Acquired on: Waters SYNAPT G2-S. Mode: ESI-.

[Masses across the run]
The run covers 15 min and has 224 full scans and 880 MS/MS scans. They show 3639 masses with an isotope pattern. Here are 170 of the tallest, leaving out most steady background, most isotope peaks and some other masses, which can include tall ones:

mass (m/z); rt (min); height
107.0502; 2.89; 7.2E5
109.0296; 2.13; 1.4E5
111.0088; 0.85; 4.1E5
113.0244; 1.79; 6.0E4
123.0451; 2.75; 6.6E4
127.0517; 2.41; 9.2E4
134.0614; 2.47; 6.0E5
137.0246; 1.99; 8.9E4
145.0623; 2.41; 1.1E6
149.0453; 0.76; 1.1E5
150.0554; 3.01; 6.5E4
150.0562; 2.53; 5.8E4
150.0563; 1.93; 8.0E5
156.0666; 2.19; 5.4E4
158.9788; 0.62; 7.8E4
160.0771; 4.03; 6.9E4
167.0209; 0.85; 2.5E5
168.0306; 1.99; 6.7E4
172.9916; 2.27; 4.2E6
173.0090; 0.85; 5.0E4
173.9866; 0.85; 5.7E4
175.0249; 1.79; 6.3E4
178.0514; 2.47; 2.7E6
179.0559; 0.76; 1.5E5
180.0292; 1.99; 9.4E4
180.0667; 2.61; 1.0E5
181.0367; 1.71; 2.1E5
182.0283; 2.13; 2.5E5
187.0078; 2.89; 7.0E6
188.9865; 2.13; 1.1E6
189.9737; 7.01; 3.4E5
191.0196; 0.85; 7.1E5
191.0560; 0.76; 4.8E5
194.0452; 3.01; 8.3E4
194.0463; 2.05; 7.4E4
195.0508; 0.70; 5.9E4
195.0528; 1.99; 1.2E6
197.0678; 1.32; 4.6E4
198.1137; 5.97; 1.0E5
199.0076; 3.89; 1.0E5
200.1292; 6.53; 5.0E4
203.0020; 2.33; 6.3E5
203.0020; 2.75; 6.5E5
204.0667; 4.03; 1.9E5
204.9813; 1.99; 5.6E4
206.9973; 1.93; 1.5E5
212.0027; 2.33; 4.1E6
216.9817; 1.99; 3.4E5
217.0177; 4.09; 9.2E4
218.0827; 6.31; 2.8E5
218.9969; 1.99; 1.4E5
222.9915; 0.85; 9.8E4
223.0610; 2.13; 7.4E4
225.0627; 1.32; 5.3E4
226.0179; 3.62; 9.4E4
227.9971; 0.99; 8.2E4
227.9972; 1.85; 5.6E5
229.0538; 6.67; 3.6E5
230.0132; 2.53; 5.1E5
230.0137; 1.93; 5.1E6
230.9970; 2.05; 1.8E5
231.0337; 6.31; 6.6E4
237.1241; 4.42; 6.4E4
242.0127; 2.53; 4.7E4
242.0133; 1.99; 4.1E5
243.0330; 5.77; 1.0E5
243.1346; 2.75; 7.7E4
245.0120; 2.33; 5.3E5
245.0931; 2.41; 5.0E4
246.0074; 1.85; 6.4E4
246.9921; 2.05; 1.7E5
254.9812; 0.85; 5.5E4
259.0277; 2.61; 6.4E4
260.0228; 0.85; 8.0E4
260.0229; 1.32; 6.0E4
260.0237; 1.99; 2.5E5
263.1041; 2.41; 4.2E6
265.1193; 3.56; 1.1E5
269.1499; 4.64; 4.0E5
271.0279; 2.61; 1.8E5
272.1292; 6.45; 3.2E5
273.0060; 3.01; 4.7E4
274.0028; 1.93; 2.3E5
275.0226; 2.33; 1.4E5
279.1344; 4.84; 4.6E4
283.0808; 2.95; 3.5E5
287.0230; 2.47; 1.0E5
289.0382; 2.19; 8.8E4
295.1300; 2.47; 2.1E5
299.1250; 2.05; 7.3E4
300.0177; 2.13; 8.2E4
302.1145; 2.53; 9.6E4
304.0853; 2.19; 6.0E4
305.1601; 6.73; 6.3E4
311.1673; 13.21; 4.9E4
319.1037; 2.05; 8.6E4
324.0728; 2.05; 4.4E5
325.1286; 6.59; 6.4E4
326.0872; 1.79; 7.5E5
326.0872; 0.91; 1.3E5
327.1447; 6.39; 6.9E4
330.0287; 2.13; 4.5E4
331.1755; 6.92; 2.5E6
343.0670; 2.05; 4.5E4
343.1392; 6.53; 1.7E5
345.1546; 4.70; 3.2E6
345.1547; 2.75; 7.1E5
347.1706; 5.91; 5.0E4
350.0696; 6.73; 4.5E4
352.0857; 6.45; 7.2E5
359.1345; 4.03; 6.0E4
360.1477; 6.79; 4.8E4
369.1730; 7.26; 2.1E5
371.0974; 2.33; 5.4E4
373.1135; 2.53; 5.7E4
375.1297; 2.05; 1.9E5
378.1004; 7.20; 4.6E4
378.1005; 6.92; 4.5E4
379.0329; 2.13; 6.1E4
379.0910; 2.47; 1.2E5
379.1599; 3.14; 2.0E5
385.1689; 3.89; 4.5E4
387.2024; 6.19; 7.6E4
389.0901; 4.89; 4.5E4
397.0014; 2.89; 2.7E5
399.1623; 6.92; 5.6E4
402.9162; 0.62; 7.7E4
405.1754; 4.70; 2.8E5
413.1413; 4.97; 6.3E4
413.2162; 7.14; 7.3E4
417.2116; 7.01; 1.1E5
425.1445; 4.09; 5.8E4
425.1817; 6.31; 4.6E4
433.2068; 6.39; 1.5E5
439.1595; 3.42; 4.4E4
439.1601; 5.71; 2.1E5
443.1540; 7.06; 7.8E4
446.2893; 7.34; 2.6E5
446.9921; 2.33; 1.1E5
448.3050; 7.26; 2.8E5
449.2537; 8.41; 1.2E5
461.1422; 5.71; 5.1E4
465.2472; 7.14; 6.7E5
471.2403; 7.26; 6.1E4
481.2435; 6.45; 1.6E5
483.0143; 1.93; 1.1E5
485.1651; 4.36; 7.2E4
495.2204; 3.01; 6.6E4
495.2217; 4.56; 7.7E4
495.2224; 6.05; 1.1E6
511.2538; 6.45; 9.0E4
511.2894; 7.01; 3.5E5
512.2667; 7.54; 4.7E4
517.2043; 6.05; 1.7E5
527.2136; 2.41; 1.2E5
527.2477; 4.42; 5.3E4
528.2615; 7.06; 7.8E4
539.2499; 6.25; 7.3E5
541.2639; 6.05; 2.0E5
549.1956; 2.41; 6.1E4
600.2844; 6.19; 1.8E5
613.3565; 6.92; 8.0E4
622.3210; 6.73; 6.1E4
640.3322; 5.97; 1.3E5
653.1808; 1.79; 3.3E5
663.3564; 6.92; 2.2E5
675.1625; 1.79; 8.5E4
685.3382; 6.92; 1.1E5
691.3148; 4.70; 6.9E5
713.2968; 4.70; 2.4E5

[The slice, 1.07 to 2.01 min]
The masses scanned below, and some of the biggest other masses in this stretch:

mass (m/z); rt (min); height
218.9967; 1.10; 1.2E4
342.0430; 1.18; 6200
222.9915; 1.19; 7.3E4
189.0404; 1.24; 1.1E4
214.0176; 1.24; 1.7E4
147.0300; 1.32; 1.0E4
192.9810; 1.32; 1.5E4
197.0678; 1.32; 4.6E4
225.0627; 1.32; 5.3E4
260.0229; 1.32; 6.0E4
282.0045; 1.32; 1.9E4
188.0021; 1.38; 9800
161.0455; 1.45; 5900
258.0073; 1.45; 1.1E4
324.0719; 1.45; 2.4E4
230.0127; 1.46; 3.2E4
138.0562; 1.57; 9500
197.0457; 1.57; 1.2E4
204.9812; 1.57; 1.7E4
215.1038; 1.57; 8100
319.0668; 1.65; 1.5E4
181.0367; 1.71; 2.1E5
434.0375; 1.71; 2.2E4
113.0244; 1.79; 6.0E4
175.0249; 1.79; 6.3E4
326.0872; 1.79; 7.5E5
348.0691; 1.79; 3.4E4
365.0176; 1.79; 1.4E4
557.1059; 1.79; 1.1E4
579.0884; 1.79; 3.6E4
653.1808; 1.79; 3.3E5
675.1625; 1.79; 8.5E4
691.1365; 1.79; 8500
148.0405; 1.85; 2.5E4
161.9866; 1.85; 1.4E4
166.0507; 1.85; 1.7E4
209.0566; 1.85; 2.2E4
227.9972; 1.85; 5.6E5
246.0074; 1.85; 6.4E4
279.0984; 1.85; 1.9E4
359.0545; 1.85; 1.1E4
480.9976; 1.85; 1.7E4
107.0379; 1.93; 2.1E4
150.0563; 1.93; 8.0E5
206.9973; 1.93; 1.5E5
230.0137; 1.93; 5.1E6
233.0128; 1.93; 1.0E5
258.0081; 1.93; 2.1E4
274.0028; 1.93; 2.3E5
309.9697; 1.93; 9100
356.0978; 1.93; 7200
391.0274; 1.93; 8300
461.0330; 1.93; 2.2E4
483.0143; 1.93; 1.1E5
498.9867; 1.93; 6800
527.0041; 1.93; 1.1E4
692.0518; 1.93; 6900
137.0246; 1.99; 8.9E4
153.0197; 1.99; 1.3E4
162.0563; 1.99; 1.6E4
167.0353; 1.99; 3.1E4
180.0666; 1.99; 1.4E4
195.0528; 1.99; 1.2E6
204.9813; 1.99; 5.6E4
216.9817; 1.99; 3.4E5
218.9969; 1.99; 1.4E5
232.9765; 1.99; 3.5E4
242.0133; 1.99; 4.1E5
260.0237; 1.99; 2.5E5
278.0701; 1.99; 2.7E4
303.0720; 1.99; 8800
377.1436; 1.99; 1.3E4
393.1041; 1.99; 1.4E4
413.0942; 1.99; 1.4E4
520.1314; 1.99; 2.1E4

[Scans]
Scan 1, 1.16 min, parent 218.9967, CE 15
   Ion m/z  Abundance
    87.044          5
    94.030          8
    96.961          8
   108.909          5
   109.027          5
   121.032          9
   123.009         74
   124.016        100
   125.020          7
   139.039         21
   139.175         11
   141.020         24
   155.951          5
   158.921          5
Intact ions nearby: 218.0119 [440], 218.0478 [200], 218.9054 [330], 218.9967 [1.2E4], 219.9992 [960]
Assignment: The ion is C7H7O6S-. Confidence 0.99.

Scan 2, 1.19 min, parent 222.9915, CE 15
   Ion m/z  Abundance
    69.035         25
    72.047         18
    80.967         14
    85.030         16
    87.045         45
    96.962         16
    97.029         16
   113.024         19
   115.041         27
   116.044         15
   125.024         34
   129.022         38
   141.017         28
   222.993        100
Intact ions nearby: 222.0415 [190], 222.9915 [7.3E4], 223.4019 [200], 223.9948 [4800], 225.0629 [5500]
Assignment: Tentative composition C6H7O7S-.

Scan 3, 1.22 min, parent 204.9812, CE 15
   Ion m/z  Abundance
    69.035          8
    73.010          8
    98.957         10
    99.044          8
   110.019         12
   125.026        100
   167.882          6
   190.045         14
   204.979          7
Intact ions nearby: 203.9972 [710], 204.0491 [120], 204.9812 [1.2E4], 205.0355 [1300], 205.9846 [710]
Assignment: Mass differences fit SO3 to 125.026. Tentatively 3-Hydroxy-2-methyl-4-pyrone sulfate, Cc1occc(=O)c1OS(=O)(=O)O or a related isomer (C6H6O6S, [M-H]-). Confidence 0.57.
Structure candidates for C6H6O6S [M-H]-, most likely first:
3-Hydroxy-2-methyl-4-pyrone sulfate, Cc1occc(=O)c1OS(=O)(=O)O (0.44)
other (0.56)

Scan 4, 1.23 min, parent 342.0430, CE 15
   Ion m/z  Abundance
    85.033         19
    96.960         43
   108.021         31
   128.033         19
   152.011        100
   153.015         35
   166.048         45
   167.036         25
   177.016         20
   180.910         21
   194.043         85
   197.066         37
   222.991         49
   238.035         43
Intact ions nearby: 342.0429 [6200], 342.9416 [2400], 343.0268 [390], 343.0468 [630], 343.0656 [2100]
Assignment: No formula scored well. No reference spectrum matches.

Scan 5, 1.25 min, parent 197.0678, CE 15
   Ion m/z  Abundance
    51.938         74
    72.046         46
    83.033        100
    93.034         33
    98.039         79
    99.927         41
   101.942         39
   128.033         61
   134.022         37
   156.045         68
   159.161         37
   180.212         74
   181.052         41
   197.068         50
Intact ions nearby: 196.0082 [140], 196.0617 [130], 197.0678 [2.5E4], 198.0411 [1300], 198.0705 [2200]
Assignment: Tentative composition C7H9N4O3-. Possibly formed in the source. Much of the strong signal is not assigned to this ion.

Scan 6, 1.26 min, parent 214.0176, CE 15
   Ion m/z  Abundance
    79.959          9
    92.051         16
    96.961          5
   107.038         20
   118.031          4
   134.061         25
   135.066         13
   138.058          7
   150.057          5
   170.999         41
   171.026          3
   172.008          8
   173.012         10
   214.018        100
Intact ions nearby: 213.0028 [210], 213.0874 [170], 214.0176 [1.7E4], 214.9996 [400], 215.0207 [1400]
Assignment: Mass differences fit C2H2O to 172.008, SO3 to 134.061. Likely 4-acetamidobenzenesulfonic acid, CC(=O)Nc1ccc(S(=O)(=O)O)cc1 (C8H9NO4S, [M-H]-). Confidence 0.72.
Structure candidates for C8H9NO4S [M-H]-, most likely first:
4-acetamidobenzenesulfonic acid, CC(=O)Nc1ccc(S(=O)(=O)O)cc1 (0.72)
other (0.28)

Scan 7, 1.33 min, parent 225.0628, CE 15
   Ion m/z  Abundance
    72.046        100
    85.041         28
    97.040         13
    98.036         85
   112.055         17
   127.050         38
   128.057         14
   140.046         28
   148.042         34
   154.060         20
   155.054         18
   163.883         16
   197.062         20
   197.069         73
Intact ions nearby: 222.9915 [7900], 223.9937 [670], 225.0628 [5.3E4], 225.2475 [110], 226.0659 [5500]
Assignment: Mass differences fit CO to 197.069. Ion C8H9N4O4-, likely [M-H]- of C8H10N4O4; structure open. Confidence 0.90.
Structure candidates for C8H10N4O4 [M-H]-, most likely first:
5-Acetylamino-6-formylamino-3-methyluracil, CC(=O)Nc1c(NC=O)[nH]c(=O)n(C)c1=O (0.50)
CC(=O)Nc1[nH]c(=O)n(C)c(=O)c1NC=O (0.03)
CC(=O)N1C(=O)NC2C1NC(=O)N2C(C)=O (0.03)
other (0.44)

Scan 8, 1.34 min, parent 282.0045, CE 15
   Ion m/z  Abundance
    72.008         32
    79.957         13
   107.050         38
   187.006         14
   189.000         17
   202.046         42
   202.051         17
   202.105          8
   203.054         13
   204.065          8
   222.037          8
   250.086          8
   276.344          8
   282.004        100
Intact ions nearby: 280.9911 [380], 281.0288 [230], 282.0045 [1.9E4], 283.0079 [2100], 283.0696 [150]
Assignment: Elutes with scan 6, and together they fit one molecule, C8H9NO4S, as [M-H]- there and [M-H+HCOONa]- here. The ion is then C9H9NNaO6S-.

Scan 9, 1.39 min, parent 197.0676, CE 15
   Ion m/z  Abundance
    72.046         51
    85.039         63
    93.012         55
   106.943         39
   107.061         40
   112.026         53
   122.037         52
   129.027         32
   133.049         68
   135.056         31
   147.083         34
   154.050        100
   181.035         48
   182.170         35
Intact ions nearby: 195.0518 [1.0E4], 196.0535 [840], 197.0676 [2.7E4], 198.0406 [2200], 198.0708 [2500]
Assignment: Appears at about the same time as scan 7, which has this ion among its fragments, so it may be a piece broken off in the ion source. Without that clue: Mass differences fit C2H5NO2 to 122.037. Tentative composition C7H9N4O3-. Possibly formed in the source.

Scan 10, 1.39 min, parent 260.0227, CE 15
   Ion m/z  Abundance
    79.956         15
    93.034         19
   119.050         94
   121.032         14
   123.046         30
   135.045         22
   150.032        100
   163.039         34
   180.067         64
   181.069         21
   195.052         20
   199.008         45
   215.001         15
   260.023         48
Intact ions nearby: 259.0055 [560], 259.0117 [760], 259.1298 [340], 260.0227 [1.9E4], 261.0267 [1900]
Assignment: Comes out with scan 6, and together they fit one molecule, C8H9NO4S, as [M-H]- there and [M+HCOO]- here. Going by this scan only: Mass differences fit CH3NO to 215.001, SO3 to 180.067. Likely tyrosine O-sulfate, NC(Cc1ccc(OS(=O)(=O)O)cc1)C(=O)O (C9H11NO6S, [M-H]-). Confidence 0.71.
Structure candidates for C9H11NO6S [M-H]-, most likely first:
tyrosine O-sulfate, NC(Cc1ccc(OS(=O)(=O)O)cc1)C(=O)O (0.71)
other (0.29)

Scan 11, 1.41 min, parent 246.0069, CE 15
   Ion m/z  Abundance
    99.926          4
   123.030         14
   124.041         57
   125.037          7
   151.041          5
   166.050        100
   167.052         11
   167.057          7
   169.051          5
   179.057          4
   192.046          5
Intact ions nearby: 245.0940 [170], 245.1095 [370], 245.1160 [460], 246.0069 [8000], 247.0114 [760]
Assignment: Ion C8H8NO6S-, likely [M-H]- of C8H9NO6S; structure open. Confidence 0.94.

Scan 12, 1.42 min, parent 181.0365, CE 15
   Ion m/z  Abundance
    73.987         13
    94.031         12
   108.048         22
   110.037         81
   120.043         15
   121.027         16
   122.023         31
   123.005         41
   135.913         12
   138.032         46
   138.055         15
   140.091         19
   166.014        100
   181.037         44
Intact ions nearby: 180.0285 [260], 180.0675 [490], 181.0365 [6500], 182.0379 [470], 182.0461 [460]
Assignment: The ion is C6H5N4O3-. Confidence 1.00.

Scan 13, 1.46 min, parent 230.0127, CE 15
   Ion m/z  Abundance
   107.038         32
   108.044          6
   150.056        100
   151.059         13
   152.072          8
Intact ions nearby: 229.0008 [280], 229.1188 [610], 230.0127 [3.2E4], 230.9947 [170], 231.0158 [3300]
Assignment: Mass differences fit SO3 to 150.056. [M-H]- of C8H9NO5S; probably Paracetamol sulfate, CC(=O)Nc1ccc(OS(=O)(=O)O)cc1 or a near isomer. Confidence 0.80.
Structure candidates for C8H9NO5S [M-H]-, most likely first:
Paracetamol sulfate, CC(=O)Nc1ccc(OS(=O)(=O)O)cc1 (0.45)
other (0.55)

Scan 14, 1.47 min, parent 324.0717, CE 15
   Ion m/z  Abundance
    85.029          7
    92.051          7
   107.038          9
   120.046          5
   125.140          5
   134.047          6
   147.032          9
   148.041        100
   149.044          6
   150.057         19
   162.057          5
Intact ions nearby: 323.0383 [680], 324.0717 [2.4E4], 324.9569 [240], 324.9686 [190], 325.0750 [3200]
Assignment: Mass differences fit C6H8O6 to 148.041. Tentative composition C14H14NO8-. Confidence 0.74.

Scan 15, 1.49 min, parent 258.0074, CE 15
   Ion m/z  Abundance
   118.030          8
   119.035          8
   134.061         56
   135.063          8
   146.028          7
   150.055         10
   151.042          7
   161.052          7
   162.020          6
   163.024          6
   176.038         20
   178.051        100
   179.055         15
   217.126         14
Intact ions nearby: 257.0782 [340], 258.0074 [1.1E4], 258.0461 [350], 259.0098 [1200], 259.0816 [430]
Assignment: Ion C9H8NO6S-, likely [M-H]- of C9H9NO6S; structure open. Confidence 0.93.

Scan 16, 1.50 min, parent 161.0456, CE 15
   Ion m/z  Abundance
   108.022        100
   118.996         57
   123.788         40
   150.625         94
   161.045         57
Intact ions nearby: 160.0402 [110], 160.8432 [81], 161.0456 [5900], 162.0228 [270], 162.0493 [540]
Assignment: The ion is C6H9O5-. This scan alone may not settle the call. Much of the strong signal is not assigned to this ion.

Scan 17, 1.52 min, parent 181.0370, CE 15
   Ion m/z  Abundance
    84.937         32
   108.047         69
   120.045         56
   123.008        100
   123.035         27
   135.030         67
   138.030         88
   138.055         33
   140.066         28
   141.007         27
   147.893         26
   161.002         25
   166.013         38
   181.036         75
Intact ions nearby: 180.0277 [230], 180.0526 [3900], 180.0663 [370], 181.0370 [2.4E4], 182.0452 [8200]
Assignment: Mass differences fit HNCO to 138.030. Tentative composition C6H5N4O3-.

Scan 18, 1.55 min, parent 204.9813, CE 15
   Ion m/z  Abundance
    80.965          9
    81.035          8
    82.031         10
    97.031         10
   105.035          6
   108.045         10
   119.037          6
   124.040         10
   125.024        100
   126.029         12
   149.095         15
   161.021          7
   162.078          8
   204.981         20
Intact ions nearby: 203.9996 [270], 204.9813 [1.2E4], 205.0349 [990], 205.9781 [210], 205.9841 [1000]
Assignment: Mass differences fit SO3 to 125.024. Ion C6H5O6S-, likely [M-H]- of C6H6O6S; structure open. This scan alone may not settle the call. Confidence 0.93.
Structure candidates for C6H6O6S [M-H]-, most likely first:
Pyrogallol-2-O-sulfate, O=S(=O)(O)Oc1c(O)cccc1O (0.06)
4-hydroxycatechol sulfate, O=S(=O)(O)Oc1cc(O)ccc1O (0.06)
Pyrogallol-1-O-sulphate, O=S(=O)(O)Oc1cccc(O)c1O (0.04)
(3,4-dihydroxyphenyl) hydrogen sulfate, O=S(=O)(O)Oc1ccc(O)c(O)c1 (in silico) (0.03)
other (0.81)

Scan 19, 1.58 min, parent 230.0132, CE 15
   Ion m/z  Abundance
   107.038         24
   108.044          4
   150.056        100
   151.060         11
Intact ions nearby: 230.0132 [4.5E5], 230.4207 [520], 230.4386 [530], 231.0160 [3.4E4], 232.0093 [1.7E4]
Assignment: Mass differences fit SO3 to 150.056. [M-H]- of C8H9NO5S; probably Paracetamol sulfate, CC(=O)Nc1ccc(OS(=O)(=O)O)cc1 or a near isomer. Confidence 0.81.
Structure candidates for C8H9NO5S [M-H]-, most likely first:
Paracetamol sulfate, CC(=O)Nc1ccc(OS(=O)(=O)O)cc1 (0.43)
other (0.57)

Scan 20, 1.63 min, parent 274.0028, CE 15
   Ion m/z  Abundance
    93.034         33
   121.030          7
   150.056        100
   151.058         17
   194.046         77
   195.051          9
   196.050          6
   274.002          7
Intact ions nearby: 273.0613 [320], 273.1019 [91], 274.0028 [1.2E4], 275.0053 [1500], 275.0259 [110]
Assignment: Mass differences fit SO3 to 194.046. [M-H]- of C9H9NO7S; probably 4-Hydroxyhippuric acid sulfate, O=C(O)CNC(=O)c1cccc(OS(=O)(=O)O)c1 or a near isomer. Confidence 0.77.
Structure candidates for C9H9NO7S [M-H]-, most likely first:
4-Hydroxyhippuric acid sulfate, O=C(O)CNC(=O)c1cccc(OS(=O)(=O)O)c1 (0.45)
other (0.55)

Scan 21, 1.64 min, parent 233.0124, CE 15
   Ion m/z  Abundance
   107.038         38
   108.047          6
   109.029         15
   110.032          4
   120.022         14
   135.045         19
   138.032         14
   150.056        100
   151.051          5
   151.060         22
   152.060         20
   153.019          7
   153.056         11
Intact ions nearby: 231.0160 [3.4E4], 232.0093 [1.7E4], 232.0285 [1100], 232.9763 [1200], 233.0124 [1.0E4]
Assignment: Mass differences fit SO3 to 153.056. The ion is C8H9O6S-. This scan alone may not settle the call. Much of the strong signal is not assigned to this ion.

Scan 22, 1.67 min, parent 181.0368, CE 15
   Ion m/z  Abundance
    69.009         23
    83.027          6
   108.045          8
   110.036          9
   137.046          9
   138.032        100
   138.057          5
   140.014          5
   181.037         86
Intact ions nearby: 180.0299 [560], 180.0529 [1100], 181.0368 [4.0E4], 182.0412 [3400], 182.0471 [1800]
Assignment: Mass differences fit HNCO to 138.032. The ion is C6H5N4O3-. This scan alone may not settle the call. Confidence 0.97.

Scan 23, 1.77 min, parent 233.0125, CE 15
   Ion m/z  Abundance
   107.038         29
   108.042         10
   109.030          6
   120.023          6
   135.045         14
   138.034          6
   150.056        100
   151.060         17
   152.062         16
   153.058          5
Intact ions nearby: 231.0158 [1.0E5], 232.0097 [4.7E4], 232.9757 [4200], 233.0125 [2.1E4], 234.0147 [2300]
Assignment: The ion is C8H9O6S-. This scan alone may not settle the call. Much of the strong signal is not assigned to this ion.

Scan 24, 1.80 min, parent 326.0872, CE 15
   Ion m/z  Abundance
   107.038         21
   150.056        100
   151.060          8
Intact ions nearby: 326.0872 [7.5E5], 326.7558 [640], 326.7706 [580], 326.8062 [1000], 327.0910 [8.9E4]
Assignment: The ion is C14H16NO8-. Confidence 0.98.

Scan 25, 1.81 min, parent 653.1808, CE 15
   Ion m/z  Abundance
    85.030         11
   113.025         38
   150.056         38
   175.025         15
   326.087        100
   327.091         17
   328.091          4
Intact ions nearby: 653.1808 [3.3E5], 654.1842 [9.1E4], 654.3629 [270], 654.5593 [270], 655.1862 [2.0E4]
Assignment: Elutes with scan 24, and the two masses fit one molecule, C14H17NO8, as [M-H]- there and [2M-H]- here. The ion is then C28H33N2O16-.

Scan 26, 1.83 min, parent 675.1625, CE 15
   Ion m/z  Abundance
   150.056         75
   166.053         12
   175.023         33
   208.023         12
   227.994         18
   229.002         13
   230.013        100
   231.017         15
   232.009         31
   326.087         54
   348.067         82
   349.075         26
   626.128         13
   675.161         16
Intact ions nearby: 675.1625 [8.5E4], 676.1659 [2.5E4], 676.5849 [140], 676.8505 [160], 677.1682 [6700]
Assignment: Appears at about the same time as scan 24, and the two masses fit one molecule, C14H17NO8, as [M-H]- there and [2M+Na-2H]- here. So this ion is probably C28H32N2NaO16-.

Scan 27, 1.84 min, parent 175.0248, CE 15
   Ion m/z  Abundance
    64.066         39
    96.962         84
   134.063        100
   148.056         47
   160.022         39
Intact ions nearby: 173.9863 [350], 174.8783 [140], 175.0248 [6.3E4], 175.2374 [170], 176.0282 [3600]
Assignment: The ion is C6H7O6-. This scan alone may not settle the call. Much of the strong signal is not assigned to this ion.

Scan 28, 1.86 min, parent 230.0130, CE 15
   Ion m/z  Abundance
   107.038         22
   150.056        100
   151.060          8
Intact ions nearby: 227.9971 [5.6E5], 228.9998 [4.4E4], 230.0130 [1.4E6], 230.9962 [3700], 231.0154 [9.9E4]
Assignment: The ion is C8H8NO5S-. Confidence 1.00.

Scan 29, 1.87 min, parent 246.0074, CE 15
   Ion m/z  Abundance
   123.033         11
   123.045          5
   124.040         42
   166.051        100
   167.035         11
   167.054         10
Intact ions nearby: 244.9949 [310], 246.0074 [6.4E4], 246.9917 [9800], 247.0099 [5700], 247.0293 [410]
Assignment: Ion C8H8NO6S-, likely [M-H]- of C8H9NO6S; structure open. Confidence 0.99.

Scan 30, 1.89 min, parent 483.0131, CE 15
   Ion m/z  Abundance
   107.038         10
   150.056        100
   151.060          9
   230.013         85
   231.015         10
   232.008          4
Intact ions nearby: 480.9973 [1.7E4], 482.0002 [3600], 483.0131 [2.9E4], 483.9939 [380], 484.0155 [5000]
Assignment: This mass peaks at the same time as that of scan 19, and together they fit one molecule, C8H9NO5S, as [M-H]- there and [2M+Na-2H]- here. Going by this scan only: Ranked ion formulas (unconfirmed): C18H15N2O10S2-, score 0.10. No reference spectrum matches.

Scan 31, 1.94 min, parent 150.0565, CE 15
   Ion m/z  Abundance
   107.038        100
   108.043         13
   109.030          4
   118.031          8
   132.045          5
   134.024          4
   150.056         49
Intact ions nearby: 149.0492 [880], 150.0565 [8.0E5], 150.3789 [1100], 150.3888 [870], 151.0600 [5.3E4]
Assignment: This mass peaks at the same time as that of scan 19, which has this ion among its fragments, so it may be a piece broken off in the ion source. Going by this scan only: Acetaminophen, C8H9NO2, [M-H]-, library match (level 2). SMILES CC(=O)Nc1ccc(O)cc1

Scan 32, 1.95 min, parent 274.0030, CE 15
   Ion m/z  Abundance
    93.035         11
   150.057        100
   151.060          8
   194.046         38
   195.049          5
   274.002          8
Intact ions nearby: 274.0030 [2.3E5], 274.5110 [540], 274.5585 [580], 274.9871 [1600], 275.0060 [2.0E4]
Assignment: Neutral formula C9H9NO7S ([M-H]-); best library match 4-Hydroxyhippuric acid sulfate, SMILES O=C(O)CNC(=O)c1cccc(OS(=O)(=O)O)c1.

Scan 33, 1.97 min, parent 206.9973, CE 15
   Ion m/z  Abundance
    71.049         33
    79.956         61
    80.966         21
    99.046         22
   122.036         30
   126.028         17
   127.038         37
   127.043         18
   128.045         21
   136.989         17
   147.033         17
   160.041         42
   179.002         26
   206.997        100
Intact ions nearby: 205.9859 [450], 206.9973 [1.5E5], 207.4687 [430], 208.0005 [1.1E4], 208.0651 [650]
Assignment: Mass differences fit CO to 179.002. Tentative composition C6H7O6S-. Much of the strong signal is not assigned to this ion.

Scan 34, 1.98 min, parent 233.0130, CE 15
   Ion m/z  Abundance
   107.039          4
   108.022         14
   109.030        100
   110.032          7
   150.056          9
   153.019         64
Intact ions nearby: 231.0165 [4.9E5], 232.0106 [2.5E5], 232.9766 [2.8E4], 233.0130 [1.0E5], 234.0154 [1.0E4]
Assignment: Tentative composition C8H9O6S-. Confidence 0.69.

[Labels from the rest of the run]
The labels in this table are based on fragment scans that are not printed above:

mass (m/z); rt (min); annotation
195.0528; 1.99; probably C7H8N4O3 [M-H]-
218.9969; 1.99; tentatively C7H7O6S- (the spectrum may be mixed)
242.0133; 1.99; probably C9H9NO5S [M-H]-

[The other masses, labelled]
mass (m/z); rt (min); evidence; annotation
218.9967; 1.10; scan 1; C7H7O6S-
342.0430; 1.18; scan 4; not assigned
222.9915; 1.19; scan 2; tentatively C6H7O7S-
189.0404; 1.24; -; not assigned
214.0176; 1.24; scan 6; likely 4-acetamidobenzenesulfonic acid, C8H9NO4S [M-H]-
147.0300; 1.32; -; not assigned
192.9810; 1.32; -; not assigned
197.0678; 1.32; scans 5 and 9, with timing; C7H9N4O3-, probably an in-source fragment of the molecule that gives 225.0627 (C8H10N4O4)
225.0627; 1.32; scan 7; probably C8H10N4O4 [M-H]-
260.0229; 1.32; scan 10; likely tyrosine O-sulfate, C9H11NO6S [M-H]-
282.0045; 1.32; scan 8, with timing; probably [M+Na-2H]- of the molecule that gives 260.0229 (likely tyrosine O-sulfate)
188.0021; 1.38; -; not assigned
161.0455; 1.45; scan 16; probably C6H9O5- (the spectrum may be mixed)
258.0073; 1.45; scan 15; probably C9H9NO6S [M-H]-
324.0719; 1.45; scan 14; tentatively C14H14NO8-
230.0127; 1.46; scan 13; likely Paracetamol sulfate or an isomer, C8H9NO5S [M-H]-
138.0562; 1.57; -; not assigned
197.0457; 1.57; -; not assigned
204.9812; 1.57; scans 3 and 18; tentatively 3-Hydroxy-2-methyl-4-pyrone sulfate or an isomer, C6H6O6S [M-H]-
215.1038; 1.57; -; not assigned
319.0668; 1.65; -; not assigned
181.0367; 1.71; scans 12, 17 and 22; C6H5N4O3-
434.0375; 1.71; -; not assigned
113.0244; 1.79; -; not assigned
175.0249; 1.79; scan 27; probably C6H7O6- (the spectrum may be mixed)
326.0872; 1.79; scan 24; C14H16NO8-, which with 348.0691, 653.1808 and 675.1625 fits [M-H]- of C14H17NO8
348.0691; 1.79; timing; probably [M+Na-2H]- of the molecule that gives 326.0872 (C14H17NO8)
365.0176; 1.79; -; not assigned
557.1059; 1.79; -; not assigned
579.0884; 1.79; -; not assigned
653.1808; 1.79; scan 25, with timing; probably [2M-H]- of the molecule that gives 326.0872 (C14H17NO8)
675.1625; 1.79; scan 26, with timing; probably [2M+Na-2H]- of the molecule that gives 326.0872 (C14H17NO8)
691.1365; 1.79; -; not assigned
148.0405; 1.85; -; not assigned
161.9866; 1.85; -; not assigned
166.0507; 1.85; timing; probably an in-source fragment of the molecule that gives 246.0074 (C8H9NO6S)
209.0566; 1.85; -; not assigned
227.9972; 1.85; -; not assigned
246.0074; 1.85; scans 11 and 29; probably C8H9NO6S [M-H]-
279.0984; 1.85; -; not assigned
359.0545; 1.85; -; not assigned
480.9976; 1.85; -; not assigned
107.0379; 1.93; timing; probably an in-source fragment of the molecule that gives 230.0137 (likely Paracetamol sulfate or an isomer)
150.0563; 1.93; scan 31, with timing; putatively Acetaminophen, C8H9NO2 [M-H]-, though it may just be an in-source fragment of the molecule that gives 230.0137 (likely Paracetamol sulfate or an isomer)
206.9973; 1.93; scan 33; tentatively C6H7O6S- (the spectrum may be mixed)
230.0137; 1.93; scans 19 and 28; likely Paracetamol sulfate or an isomer, C8H9NO5S [M-H]-
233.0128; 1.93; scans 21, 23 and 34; probably C8H9O6S- (the spectrum may be mixed)
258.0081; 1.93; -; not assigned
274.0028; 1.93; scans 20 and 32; likely 4-Hydroxyhippuric acid sulfate or an isomer, C9H9NO7S [M-H]-
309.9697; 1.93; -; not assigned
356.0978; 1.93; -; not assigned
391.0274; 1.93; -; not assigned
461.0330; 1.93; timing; probably [2M-H]- of the molecule that gives 230.0137 (likely Paracetamol sulfate or an isomer)
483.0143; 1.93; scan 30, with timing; probably [2M+Na-2H]- of the molecule that gives 230.0137 (likely Paracetamol sulfate or an isomer)
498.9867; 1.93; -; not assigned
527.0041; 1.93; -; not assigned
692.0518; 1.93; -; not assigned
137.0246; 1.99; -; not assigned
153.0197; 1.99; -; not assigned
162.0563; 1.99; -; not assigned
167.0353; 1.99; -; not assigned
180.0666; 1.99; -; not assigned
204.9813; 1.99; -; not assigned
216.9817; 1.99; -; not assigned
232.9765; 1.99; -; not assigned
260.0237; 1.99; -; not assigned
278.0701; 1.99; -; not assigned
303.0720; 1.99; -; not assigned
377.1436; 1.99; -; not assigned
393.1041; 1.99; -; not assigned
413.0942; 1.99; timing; probably [2M+Na-2H]- of the molecule that gives 195.0528 (C7H8N4O3)
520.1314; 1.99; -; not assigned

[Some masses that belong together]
- At 1.32 min, 2 masses probably come from one molecule, likely tyrosine O-sulfate (C9H11NO6S): 260.0229 [M-H]- and 282.0045 [M+Na-2H]-.
- At 1.32 min, 2 masses probably come from one molecule, C8H10N4O4: 225.0627 [M-H]- and 197.0678 fragment.
- At 1.79 min, 4 masses probably come from one molecule, C14H17NO8: 326.0872 [M-H]-, 348.0691 [M+Na-2H]-, 653.1808 [2M-H]- and 675.1625 [2M+Na-2H]-.
- At 1.85 min, 2 masses probably come from one molecule, C8H9NO6S: 246.0074 [M-H]- and 166.0507 fragment.
- At 1.93 min, 4 masses probably come from one molecule, likely Paracetamol sulfate or an isomer (C8H9NO5S): 230.0137 [M-H]-, 461.0330 [2M-H]-, 483.0143 [2M+Na-2H]- and 107.0379 fragment.
- At 1.99 min, 2 masses probably come from one molecule, C7H8N4O3: 195.0528 [M-H]- and 413.0942 [2M+Na-2H]-.